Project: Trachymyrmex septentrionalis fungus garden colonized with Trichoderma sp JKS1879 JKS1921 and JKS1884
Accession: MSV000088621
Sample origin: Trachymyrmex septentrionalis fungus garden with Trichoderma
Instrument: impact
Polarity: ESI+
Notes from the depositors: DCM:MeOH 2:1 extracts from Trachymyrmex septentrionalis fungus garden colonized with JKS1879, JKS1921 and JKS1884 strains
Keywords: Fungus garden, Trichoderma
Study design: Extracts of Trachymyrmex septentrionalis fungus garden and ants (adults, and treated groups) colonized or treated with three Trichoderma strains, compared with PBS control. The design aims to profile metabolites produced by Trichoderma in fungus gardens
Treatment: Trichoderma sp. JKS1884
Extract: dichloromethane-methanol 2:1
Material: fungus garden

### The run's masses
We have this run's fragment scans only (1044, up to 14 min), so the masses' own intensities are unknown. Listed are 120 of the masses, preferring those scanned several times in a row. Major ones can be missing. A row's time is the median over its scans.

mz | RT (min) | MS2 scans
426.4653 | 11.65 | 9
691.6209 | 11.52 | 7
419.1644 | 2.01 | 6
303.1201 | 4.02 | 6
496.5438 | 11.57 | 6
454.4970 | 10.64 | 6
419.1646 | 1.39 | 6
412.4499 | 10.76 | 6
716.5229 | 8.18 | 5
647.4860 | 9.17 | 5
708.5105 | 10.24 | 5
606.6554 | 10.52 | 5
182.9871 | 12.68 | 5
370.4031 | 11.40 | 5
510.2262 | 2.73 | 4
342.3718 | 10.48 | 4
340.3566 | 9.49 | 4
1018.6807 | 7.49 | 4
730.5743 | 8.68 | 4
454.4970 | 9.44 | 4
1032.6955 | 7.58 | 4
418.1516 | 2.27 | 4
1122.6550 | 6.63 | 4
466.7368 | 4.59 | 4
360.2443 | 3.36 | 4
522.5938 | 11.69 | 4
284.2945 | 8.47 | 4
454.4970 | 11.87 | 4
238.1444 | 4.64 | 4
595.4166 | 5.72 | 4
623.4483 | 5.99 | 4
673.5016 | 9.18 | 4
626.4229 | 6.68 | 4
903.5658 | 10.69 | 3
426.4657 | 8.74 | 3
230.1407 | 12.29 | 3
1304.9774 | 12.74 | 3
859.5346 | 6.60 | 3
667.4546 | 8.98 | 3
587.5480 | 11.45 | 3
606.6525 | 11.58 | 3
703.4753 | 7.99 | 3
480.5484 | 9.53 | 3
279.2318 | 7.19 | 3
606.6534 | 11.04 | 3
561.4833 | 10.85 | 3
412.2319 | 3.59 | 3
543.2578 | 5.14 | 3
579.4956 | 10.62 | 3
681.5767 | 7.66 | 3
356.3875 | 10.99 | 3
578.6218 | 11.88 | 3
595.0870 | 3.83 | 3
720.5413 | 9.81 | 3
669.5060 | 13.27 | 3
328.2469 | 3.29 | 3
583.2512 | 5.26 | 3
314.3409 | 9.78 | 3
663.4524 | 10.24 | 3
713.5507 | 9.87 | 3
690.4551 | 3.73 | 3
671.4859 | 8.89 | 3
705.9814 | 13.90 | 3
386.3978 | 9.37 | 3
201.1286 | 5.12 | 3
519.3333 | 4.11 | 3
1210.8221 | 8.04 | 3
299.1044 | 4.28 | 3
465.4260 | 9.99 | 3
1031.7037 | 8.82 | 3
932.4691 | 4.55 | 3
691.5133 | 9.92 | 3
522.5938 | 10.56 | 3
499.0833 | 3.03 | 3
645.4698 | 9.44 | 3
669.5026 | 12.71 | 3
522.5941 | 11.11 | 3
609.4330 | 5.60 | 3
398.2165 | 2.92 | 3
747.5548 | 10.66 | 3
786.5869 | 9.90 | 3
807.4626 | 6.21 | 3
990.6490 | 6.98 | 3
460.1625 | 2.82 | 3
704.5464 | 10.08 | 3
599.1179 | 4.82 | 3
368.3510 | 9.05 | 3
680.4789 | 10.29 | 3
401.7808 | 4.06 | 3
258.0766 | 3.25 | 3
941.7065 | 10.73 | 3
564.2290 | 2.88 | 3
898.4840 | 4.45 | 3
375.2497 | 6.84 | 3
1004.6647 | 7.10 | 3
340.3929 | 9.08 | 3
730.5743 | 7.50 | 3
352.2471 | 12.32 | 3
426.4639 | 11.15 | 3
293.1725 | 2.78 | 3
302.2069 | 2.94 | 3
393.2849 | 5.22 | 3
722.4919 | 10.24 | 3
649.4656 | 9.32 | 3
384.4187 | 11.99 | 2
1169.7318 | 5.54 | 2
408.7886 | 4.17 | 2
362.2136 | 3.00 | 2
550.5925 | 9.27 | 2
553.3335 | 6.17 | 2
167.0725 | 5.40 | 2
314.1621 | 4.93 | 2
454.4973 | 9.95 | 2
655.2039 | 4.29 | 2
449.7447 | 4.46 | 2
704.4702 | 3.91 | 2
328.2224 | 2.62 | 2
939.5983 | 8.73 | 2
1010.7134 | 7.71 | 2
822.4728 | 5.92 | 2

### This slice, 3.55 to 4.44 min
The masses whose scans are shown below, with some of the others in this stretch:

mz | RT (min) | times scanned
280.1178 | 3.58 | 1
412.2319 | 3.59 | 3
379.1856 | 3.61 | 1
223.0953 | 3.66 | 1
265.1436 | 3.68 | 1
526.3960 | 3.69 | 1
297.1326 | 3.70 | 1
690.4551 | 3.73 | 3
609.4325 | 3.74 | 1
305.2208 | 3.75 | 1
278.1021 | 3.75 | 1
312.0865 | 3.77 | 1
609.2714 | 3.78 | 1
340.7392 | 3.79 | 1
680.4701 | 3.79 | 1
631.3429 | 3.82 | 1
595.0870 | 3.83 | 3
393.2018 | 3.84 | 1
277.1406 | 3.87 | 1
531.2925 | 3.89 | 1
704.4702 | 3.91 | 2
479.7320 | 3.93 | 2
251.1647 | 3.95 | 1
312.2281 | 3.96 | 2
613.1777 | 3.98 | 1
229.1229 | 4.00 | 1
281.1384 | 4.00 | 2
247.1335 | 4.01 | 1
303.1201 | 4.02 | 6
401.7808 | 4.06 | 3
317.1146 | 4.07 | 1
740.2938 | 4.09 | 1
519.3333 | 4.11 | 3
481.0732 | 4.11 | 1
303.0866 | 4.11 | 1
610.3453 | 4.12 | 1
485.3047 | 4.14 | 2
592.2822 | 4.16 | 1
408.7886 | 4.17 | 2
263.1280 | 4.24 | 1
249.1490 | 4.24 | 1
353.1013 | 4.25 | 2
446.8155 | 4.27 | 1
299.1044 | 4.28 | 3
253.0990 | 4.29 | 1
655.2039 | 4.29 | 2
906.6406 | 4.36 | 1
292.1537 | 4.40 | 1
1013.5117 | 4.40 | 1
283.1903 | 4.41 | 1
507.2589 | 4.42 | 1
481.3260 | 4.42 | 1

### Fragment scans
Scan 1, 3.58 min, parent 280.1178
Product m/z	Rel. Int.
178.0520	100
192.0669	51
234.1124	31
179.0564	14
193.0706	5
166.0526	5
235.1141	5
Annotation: Likely formula C14H17NO5 ([M+H]+, ion C14H18NO5+). Class: Carboxylic acids and derivatives.
Candidates for C14H17NO5 [M+H]+, with the chance of each:
CC(C)CC(C(=O)O)N1Cc2c(O)cc(O)cc2C1=O (in silico), p=22%
something else, p=78%
Assigned peaks:
234.1124 C13H16NO3+ (loss of CH2O2)
192.0669 C10H10NO3+ (loss of C4H8O2)
178.0520 C9H8NO3+

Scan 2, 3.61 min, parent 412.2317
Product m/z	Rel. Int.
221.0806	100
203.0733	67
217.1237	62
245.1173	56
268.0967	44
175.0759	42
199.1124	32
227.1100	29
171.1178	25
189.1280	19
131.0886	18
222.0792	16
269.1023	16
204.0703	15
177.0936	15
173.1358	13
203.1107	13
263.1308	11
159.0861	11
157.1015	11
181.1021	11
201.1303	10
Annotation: Ion formula C21H34NO7+; adduct and structure open.
Assigned peaks:
268.0967 C13H16O6+•
263.1308 C15H19O4+
221.0806 C12H13O4+
217.1237 C14H17O2+
203.0733 C15H9N+•
199.1124 C14H15O+
189.1280 C13H17O+
181.1021 C14H13+
175.0759 C11H11O2+
171.1178 C13H15+
157.1015 C12H13+

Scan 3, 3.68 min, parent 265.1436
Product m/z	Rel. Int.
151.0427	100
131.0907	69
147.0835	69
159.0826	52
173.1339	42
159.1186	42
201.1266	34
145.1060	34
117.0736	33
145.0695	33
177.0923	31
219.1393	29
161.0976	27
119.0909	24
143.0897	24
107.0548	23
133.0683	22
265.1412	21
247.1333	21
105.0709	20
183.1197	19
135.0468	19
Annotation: Ion formula C15H21O4+; adduct and structure open. This scan alone may not settle the call. Some main peaks are unassigned, so the spectrum may be mixed.

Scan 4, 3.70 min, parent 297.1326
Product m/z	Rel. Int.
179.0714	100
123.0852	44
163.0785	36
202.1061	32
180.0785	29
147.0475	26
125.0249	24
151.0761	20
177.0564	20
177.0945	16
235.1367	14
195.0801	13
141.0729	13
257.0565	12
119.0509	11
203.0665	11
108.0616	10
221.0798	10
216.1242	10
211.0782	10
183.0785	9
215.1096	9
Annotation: Ion formula C15H21O6+; adduct and structure open. This scan alone may not settle the call.

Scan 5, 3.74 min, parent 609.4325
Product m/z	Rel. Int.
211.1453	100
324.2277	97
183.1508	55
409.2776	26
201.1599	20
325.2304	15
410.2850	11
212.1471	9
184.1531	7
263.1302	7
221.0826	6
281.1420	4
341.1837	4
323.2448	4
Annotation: Likely formula C31H56N6O6 ([M+H]+, ion C31H57N6O6+).
Candidates for C31H56N6O6 [M+H]+, with the chance of each:
CCC(C)C(NC(=O)C1CCCN1)C(=O)NC(CC(C)C)C(=O)NC(C)(C)C(=O)N1CCCC1C(=O)NC(CO)C(C)C, p=12%
something else, p=88%
Assigned peaks:
409.2776 C16H37N6O6+
341.1837 C15H25N4O5+
211.1453 C11H19N2O2+
201.1599 C10H21N2O2+
183.1508 C10H19N2O+

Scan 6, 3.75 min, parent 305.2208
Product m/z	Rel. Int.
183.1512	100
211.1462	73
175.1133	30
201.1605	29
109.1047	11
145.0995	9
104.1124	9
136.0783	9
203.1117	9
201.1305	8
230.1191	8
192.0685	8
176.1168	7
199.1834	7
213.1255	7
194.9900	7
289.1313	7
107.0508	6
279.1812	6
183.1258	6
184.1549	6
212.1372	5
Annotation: Tentative formulas, best first: C18H29N2O2+ 0.31.

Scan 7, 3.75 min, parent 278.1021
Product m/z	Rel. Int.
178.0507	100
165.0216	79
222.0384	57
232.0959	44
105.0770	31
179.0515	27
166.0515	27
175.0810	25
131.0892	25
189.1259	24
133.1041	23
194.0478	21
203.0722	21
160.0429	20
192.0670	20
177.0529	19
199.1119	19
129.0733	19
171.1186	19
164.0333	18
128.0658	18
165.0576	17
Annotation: Likely formula C14H15NO5 ([M+H]+, ion C14H16NO5+).

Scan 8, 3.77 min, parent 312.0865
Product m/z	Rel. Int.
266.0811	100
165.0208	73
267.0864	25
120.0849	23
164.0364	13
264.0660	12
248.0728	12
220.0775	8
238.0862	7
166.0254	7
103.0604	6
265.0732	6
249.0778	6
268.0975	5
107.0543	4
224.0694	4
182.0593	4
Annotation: Likely formula C17H13NO5 ([M+H]+, ion C17H14NO5+).
Assigned peaks:
268.0975 C16H14NO3+ (loss of CO2)
266.0811 C16H12NO3+ (loss of CH2O2)
264.0660 C16H10NO3+ (loss of CH4O2)
248.0728 C16H10NO2+ (loss of CH2O2 + H2O)
238.0862 C15H12NO2+ (loss of C2H2O3)
220.0775 C15H10NO+ (loss of C2H4O4)
164.0364 C8H6NO3+

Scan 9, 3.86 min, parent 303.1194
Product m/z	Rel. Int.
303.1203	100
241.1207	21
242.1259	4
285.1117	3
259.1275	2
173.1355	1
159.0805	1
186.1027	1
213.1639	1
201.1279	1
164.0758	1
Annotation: Ion formula probably C15H20NaO5+.
Assigned peaks:
303.1203 C15H20NaO5+ precursor
285.1117 C15H18NaO4+ (loss of H2O)
241.1207 C14H18NaO2+ (loss of CH2O3)
201.1279 C14H17O+
159.0805 C11H11O+

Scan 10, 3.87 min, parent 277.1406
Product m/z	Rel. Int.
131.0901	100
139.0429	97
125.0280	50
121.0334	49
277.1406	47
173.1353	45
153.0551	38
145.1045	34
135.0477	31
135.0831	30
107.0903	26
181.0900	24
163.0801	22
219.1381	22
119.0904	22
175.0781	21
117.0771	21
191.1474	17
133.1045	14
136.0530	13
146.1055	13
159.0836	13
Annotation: Ion formula probably C14H22NaO4+. Some main peaks are unassigned, so the spectrum may be mixed.

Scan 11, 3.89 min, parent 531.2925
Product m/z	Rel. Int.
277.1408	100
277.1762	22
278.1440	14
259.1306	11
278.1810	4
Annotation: Ion formula C28H44NaO8+; adduct and structure open.
Assigned peaks:
277.1408 C14H22NaO4+
259.1306 C14H20NaO3+

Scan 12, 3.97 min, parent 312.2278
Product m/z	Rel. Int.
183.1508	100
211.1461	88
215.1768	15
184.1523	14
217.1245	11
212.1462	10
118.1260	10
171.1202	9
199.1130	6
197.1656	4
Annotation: Likely formula C16H29N3O3 ([M+H]+, ion C16H30N3O3+).
Candidates for C16H29N3O3 [M+H]+, with the chance of each:
CCC(C)C(NC(=O)C1CCCN1)C(=O)NC(C=O)C(C)C, p=8%
CC(C)CC(NC(=O)C1CCCN1)C(=O)NC(C=O)C(C)C (in silico), p=3%
something else, p=89%
Assigned peaks:
215.1768 C11H23N2O2+ (loss of C5H7NO)
212.1462 C15H18N+
211.1461 C11H19N2O2+
197.1656 C11H21N2O+
183.1508 C10H19N2O+

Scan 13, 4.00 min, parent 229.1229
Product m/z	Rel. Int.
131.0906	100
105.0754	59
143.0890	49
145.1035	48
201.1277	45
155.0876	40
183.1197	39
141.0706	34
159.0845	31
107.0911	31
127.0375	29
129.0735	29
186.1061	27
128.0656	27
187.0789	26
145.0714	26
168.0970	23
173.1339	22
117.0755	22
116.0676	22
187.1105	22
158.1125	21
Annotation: Ion formula probably C15H17O2+. Some main peaks are unassigned, so the spectrum may be mixed.

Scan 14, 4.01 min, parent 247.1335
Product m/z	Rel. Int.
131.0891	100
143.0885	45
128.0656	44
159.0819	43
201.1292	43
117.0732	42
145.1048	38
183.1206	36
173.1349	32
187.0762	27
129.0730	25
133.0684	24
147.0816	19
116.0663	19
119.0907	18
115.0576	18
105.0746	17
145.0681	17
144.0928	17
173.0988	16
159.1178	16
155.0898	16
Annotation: Ion formula probably C15H19O3+. Another ion of the same compound would help confirm this. Some main peaks are unassigned, so the spectrum may be mixed.

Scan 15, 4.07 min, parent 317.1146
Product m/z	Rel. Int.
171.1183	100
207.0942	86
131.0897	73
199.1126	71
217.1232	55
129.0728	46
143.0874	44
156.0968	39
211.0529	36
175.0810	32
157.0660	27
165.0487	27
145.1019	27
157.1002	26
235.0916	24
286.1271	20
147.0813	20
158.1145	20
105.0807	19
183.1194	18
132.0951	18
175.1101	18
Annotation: Tentatively Heptelidic acid chlorohydrin, CC(C)C1CCC(O)(CCl)C2C(=O)OCC(C(=O)O)=CC12 (C15H21ClO5, [M+H]+). Class: Prenol lipids.
Candidates for C15H21ClO5 [M+H]+, with the chance of each:
Heptelidic acid chlorohydrin, CC(C)C1CCC(O)(CCl)C2C(=O)OCC(C(=O)O)=CC12, p=58%
Rhinomilisin I, CC(C(=O)O)C1CCC(O)(CCl)C2CCC(C(=O)O)=CC12, p=6%
something else, p=36%
Assigned peaks:
235.0916 C14H16ClO+
217.1232 C14H17O2+
211.0529 C11H12ClO2+
207.0942 C13H16Cl+
199.1126 C14H15O+
171.1183 C13H15+
165.0487 C10H10Cl+
157.0660 C11H9O+
147.0813 C10H11O+
145.1019 C11H13+
143.0874 C11H11+

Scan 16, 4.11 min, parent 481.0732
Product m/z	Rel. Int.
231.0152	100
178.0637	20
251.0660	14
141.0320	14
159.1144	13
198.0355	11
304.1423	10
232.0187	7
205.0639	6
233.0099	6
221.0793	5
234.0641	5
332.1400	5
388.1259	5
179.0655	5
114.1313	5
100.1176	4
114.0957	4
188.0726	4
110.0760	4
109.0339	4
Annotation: Likely formula C20H20N2O8S2 ([M+H]+, ion C20H21N2O8S2+).
Candidates for C20H20N2O8S2 [M+H]+, with the chance of each:
Gliovirin, COc1ccc(C2SSC34CC56OC5C=CC(O)C6ON3C(=O)C2NC4=O)c(O)c1OC, p=17%
COc1ccc(C2SC3NC(=O)C4(CC56OC5C=CC(O)C6ON4C3=O)S2)c(O)c1OC, p=6%
something else, p=77%
Assigned peaks:
205.0639 C7H13N2O3S+
188.0726 C11H10NO2+
178.0637 C10H10O3+•

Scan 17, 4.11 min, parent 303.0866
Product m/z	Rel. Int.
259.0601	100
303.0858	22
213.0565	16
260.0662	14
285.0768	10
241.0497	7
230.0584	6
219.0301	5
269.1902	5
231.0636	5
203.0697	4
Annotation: Likely formula C16H14O6 ([M+H]+, ion C16H15O6+).
Assigned peaks:
303.0858 C16H15O6+ precursor
285.0768 C16H13O5+ (loss of H2O)
259.0601 C14H11O5+ (loss of C2H4O)
241.0497 C14H9O4+ (loss of C2H6O2)
219.0301 C11H7O5+ (loss of C5H8O)
213.0565 C13H9O3+ (loss of C3H6O3)

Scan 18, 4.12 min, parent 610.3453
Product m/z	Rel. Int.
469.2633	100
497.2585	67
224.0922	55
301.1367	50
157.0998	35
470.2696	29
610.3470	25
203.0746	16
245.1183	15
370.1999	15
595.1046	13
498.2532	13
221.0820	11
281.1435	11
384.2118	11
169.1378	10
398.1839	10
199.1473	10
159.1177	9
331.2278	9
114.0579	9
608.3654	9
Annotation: [M+H]+ of C29H47N5O9; probably CC(CC1OC(=O)CCNC(=O)C(C)N(C)C(=O)C(C(C)C)N(C)C(=O)C(C(C)C)NC(=O)C2CCCN2C1=O)C(=O)O or a near isomer. Class: Peptidomimetics.
Candidates for C29H47N5O9 [M+H]+, with the chance of each:
CC(CC1OC(=O)CCNC(=O)C(C)N(C)C(=O)C(C(C)C)N(C)C(=O)C(C(C)C)NC(=O)C2CCCN2C1=O)C(=O)O, p=32%
something else, p=68%
Assigned peaks:
610.3470 C29H48N5O9+ precursor
497.2585 C27H35N3O6+•
398.1839 C19H28NO8+
384.2118 C13H30N5O8+
370.1999 C17H28N3O6+
331.2278 C21H31O3+
245.1183 C15H17O3+
224.0922 C11H14NO4+
203.0746 C15H9N+•
159.1177 C12H15+

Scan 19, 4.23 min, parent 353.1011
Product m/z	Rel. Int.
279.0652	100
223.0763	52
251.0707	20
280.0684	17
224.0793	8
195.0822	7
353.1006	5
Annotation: Likely formula C20H16O6 ([M+H]+, ion C20H17O6+).
Assigned peaks:
353.1006 C20H17O6+ precursor
279.0652 C17H11O4+ (loss of C3H6O2)
251.0707 C16H11O3+
223.0763 C15H11O2+
195.0822 C14H11O+

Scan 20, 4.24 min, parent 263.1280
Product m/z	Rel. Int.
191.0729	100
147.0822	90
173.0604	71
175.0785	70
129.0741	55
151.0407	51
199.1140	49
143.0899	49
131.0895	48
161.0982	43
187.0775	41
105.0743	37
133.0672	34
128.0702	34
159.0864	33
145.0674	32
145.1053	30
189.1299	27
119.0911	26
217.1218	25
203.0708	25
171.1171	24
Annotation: Likely formula C15H18O4 ([M+H]+, ion C15H19O4+). Some main peaks are unassigned, so the spectrum may be mixed.

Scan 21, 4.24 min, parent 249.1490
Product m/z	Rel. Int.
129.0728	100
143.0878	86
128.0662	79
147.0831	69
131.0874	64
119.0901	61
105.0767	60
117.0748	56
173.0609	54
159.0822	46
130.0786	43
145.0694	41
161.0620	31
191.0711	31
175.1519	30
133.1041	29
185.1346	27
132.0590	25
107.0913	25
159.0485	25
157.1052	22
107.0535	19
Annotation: Likely formula C15H20O3 ([M+H]+, ion C15H21O3+). Some main peaks are unassigned, so the spectrum may be mixed.

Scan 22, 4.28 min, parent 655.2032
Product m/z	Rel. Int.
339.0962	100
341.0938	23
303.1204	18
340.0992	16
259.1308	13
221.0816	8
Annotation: Ion formula C30H42Cl2NaO10+; adduct and structure open.
Assigned peaks:
259.1308 C14H20NaO3+
221.0816 C12H13O4+

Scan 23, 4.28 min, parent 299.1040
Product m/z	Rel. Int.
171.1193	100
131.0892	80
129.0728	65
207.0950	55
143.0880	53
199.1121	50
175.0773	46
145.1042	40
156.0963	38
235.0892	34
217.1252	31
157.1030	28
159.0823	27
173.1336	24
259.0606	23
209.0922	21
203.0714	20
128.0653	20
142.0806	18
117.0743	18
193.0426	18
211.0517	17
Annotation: Ion formula probably C15H20ClO4+. Another ion of the same compound would help confirm this. Some main peaks are unassigned, so the spectrum may be mixed.

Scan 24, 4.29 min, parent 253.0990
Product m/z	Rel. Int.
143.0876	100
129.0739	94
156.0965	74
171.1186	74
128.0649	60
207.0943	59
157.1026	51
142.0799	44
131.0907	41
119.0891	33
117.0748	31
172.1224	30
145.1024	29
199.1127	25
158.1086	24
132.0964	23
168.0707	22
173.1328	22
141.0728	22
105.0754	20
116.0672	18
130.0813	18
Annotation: Precursor loses CH2O2 to 207.0943. Tentative formulas, best first: C12H17N2O2S+ 0.60. The first would be C12H16N2O2S as [M+H]+. Under C12H17N2O2S+: peaks explained: 157.1026 C12H13+, 145.1024 C11H13+, 143.0876 C11H11+, 141.0728 C8H13S+, 129.0739 C7H13S+, 117.0748 C6H13S+.

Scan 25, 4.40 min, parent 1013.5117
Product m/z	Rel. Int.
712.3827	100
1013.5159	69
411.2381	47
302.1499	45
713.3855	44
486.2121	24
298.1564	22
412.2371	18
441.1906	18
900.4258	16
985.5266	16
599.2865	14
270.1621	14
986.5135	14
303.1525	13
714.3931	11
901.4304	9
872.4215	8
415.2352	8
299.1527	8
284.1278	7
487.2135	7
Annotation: Precursor loses HCN to 986.5135, CO to 985.5266.

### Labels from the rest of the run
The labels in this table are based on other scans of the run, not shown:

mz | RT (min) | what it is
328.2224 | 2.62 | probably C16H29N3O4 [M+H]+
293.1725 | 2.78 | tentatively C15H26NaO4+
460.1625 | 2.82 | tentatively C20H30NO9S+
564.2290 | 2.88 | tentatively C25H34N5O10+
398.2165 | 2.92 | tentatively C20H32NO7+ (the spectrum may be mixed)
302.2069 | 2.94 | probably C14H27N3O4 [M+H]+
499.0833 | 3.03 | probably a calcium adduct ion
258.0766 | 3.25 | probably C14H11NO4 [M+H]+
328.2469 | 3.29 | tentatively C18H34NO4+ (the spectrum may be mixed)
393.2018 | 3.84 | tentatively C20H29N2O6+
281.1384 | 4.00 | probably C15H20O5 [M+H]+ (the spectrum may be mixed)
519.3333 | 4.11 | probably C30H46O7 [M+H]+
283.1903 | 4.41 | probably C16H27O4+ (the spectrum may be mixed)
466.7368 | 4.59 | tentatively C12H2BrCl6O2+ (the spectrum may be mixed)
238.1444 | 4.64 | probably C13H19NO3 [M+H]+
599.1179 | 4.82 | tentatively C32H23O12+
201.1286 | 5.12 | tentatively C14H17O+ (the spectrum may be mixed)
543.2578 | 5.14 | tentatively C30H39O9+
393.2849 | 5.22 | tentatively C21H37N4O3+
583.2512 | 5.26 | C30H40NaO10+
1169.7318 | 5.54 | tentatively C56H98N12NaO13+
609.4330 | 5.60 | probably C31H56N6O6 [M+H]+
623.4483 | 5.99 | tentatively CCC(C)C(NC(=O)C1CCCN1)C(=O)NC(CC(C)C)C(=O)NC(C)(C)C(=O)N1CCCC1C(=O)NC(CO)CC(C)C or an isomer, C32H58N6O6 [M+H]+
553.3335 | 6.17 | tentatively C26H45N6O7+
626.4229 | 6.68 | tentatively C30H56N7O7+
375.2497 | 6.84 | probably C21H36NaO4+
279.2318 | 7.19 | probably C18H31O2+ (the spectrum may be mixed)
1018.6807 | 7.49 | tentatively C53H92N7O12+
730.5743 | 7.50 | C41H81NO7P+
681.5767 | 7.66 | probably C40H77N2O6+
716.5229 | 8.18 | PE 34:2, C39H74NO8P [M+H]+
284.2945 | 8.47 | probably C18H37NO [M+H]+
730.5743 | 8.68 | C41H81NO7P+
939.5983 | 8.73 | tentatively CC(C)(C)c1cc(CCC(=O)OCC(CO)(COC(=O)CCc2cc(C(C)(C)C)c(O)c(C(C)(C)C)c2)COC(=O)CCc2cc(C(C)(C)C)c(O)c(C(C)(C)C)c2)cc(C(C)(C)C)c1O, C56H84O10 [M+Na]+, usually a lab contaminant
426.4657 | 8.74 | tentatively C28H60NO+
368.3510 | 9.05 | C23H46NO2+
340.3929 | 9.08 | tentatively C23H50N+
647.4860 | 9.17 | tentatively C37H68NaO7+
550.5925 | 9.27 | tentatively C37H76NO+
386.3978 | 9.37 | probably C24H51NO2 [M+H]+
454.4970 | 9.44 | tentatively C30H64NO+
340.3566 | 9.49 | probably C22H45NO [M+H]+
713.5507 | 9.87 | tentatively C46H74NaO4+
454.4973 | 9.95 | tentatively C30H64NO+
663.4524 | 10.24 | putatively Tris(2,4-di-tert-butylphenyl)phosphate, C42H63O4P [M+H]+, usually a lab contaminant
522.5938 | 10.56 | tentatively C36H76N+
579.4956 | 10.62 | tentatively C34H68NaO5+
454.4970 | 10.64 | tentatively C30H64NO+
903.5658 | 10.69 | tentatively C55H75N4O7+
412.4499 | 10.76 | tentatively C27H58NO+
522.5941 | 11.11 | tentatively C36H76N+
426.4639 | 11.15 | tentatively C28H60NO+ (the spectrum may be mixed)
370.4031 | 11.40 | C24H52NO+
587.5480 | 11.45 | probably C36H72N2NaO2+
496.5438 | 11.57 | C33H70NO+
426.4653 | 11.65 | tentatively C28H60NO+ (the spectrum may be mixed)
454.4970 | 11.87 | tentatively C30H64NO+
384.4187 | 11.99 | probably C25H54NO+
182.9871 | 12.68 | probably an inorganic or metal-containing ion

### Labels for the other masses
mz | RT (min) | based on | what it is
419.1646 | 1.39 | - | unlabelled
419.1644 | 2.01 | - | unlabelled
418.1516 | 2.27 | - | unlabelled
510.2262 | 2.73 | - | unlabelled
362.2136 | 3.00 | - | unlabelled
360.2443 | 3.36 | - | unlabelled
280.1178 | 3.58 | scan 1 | probably C14H17NO5 [M+H]+
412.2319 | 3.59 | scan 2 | C21H34NO7+
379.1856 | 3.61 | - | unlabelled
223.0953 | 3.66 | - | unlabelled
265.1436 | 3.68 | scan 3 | probably C15H21O4+ (the spectrum may be mixed)
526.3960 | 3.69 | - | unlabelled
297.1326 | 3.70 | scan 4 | probably C15H21O6+
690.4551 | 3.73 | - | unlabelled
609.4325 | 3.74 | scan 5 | probably C31H56N6O6 [M+H]+
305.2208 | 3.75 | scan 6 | unlabelled
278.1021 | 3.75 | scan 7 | probably C14H15NO5 [M+H]+
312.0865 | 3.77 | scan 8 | probably C17H13NO5 [M+H]+
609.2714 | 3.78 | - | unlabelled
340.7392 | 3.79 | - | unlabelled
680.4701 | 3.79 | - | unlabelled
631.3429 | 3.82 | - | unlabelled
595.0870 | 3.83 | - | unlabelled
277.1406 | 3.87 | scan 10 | tentatively C14H22NaO4+ (the spectrum may be mixed)
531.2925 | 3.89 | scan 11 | C28H44NaO8+
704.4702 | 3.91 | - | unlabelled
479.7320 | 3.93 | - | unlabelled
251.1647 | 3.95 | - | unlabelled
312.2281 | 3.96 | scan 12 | probably C16H29N3O3 [M+H]+
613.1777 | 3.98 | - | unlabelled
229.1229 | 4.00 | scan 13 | tentatively C15H17O2+ (the spectrum may be mixed)
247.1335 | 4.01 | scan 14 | tentatively C15H19O3+ (the spectrum may be mixed)
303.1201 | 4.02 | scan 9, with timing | probably [M+Na]+ of the molecule that gives 281.1384 (C15H20O5)
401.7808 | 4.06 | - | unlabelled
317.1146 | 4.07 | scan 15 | tentatively Heptelidic acid chlorohydrin, C15H21ClO5 [M+H]+
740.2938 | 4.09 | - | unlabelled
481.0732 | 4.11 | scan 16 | probably C20H20N2O8S2 [M+H]+
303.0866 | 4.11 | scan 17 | probably C16H14O6 [M+H]+
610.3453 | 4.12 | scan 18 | likely CC(CC1OC(=O)CCNC(=O)C(C)N(C)C(=O)C(C(C)C)N(C)C(=O)C(C(C)C)NC(=O)C2CCCN2C1=O)C(=O)O or an isomer, C29H47N5O9 [M+H]+
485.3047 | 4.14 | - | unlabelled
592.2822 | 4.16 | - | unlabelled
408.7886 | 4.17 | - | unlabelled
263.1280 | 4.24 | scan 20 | probably C15H18O4 [M+H]+ (the spectrum may be mixed)
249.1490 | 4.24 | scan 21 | probably C15H20O3 [M+H]+ (the spectrum may be mixed)
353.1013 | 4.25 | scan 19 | probably C20H16O6 [M+H]+
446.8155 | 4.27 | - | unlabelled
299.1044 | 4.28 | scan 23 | tentatively C15H20ClO4+ (the spectrum may be mixed)
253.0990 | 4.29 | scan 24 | unlabelled
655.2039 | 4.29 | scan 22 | C30H42Cl2NaO10+
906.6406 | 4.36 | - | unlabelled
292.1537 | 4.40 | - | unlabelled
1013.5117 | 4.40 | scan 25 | unlabelled
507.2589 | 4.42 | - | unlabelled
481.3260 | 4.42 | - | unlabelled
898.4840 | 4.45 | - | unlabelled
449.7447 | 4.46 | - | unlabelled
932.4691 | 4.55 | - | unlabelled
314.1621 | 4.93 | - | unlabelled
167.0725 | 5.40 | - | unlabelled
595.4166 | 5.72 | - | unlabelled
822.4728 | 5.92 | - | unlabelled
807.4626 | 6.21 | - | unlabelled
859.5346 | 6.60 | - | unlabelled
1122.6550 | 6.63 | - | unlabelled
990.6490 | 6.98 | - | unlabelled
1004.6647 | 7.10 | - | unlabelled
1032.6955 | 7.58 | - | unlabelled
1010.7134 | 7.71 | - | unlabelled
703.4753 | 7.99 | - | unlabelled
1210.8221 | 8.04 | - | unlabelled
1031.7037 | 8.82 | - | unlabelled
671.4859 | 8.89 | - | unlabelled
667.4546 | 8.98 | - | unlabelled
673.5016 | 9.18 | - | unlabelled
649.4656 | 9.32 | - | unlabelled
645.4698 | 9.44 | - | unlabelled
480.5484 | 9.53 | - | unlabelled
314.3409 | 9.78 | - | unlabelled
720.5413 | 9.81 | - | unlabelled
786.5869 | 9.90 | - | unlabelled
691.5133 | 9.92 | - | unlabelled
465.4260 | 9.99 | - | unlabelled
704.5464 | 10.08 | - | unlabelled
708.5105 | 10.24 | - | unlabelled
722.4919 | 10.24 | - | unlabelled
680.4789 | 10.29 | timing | probably [M+NH4]+ of the molecule that gives 663.4524 (putatively Tris(2,4-di-tert-butylphenyl)phosphate), usually a lab contaminant
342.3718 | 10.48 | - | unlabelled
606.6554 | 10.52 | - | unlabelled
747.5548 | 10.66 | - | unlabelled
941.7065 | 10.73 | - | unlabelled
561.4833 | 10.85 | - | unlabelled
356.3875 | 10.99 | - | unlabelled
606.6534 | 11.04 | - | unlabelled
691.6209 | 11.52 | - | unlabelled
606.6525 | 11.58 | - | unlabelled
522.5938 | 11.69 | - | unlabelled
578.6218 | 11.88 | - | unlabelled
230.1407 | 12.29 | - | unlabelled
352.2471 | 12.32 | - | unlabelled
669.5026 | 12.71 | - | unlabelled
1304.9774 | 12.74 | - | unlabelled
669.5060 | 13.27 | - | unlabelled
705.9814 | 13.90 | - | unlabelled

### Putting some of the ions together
- At 4.00 min, 2 masses probably come from one molecule, C15H20O5: 281.1384 [M+H]+ and 303.1201 [M+Na]+.
- At 10.24 min, 2 masses probably come from one molecule, putatively Tris(2,4-di-tert-butylphenyl)phosphate (C42H63O4P), usually a lab contaminant: 663.4524 [M+H]+ and 680.4789 [M+NH4]+.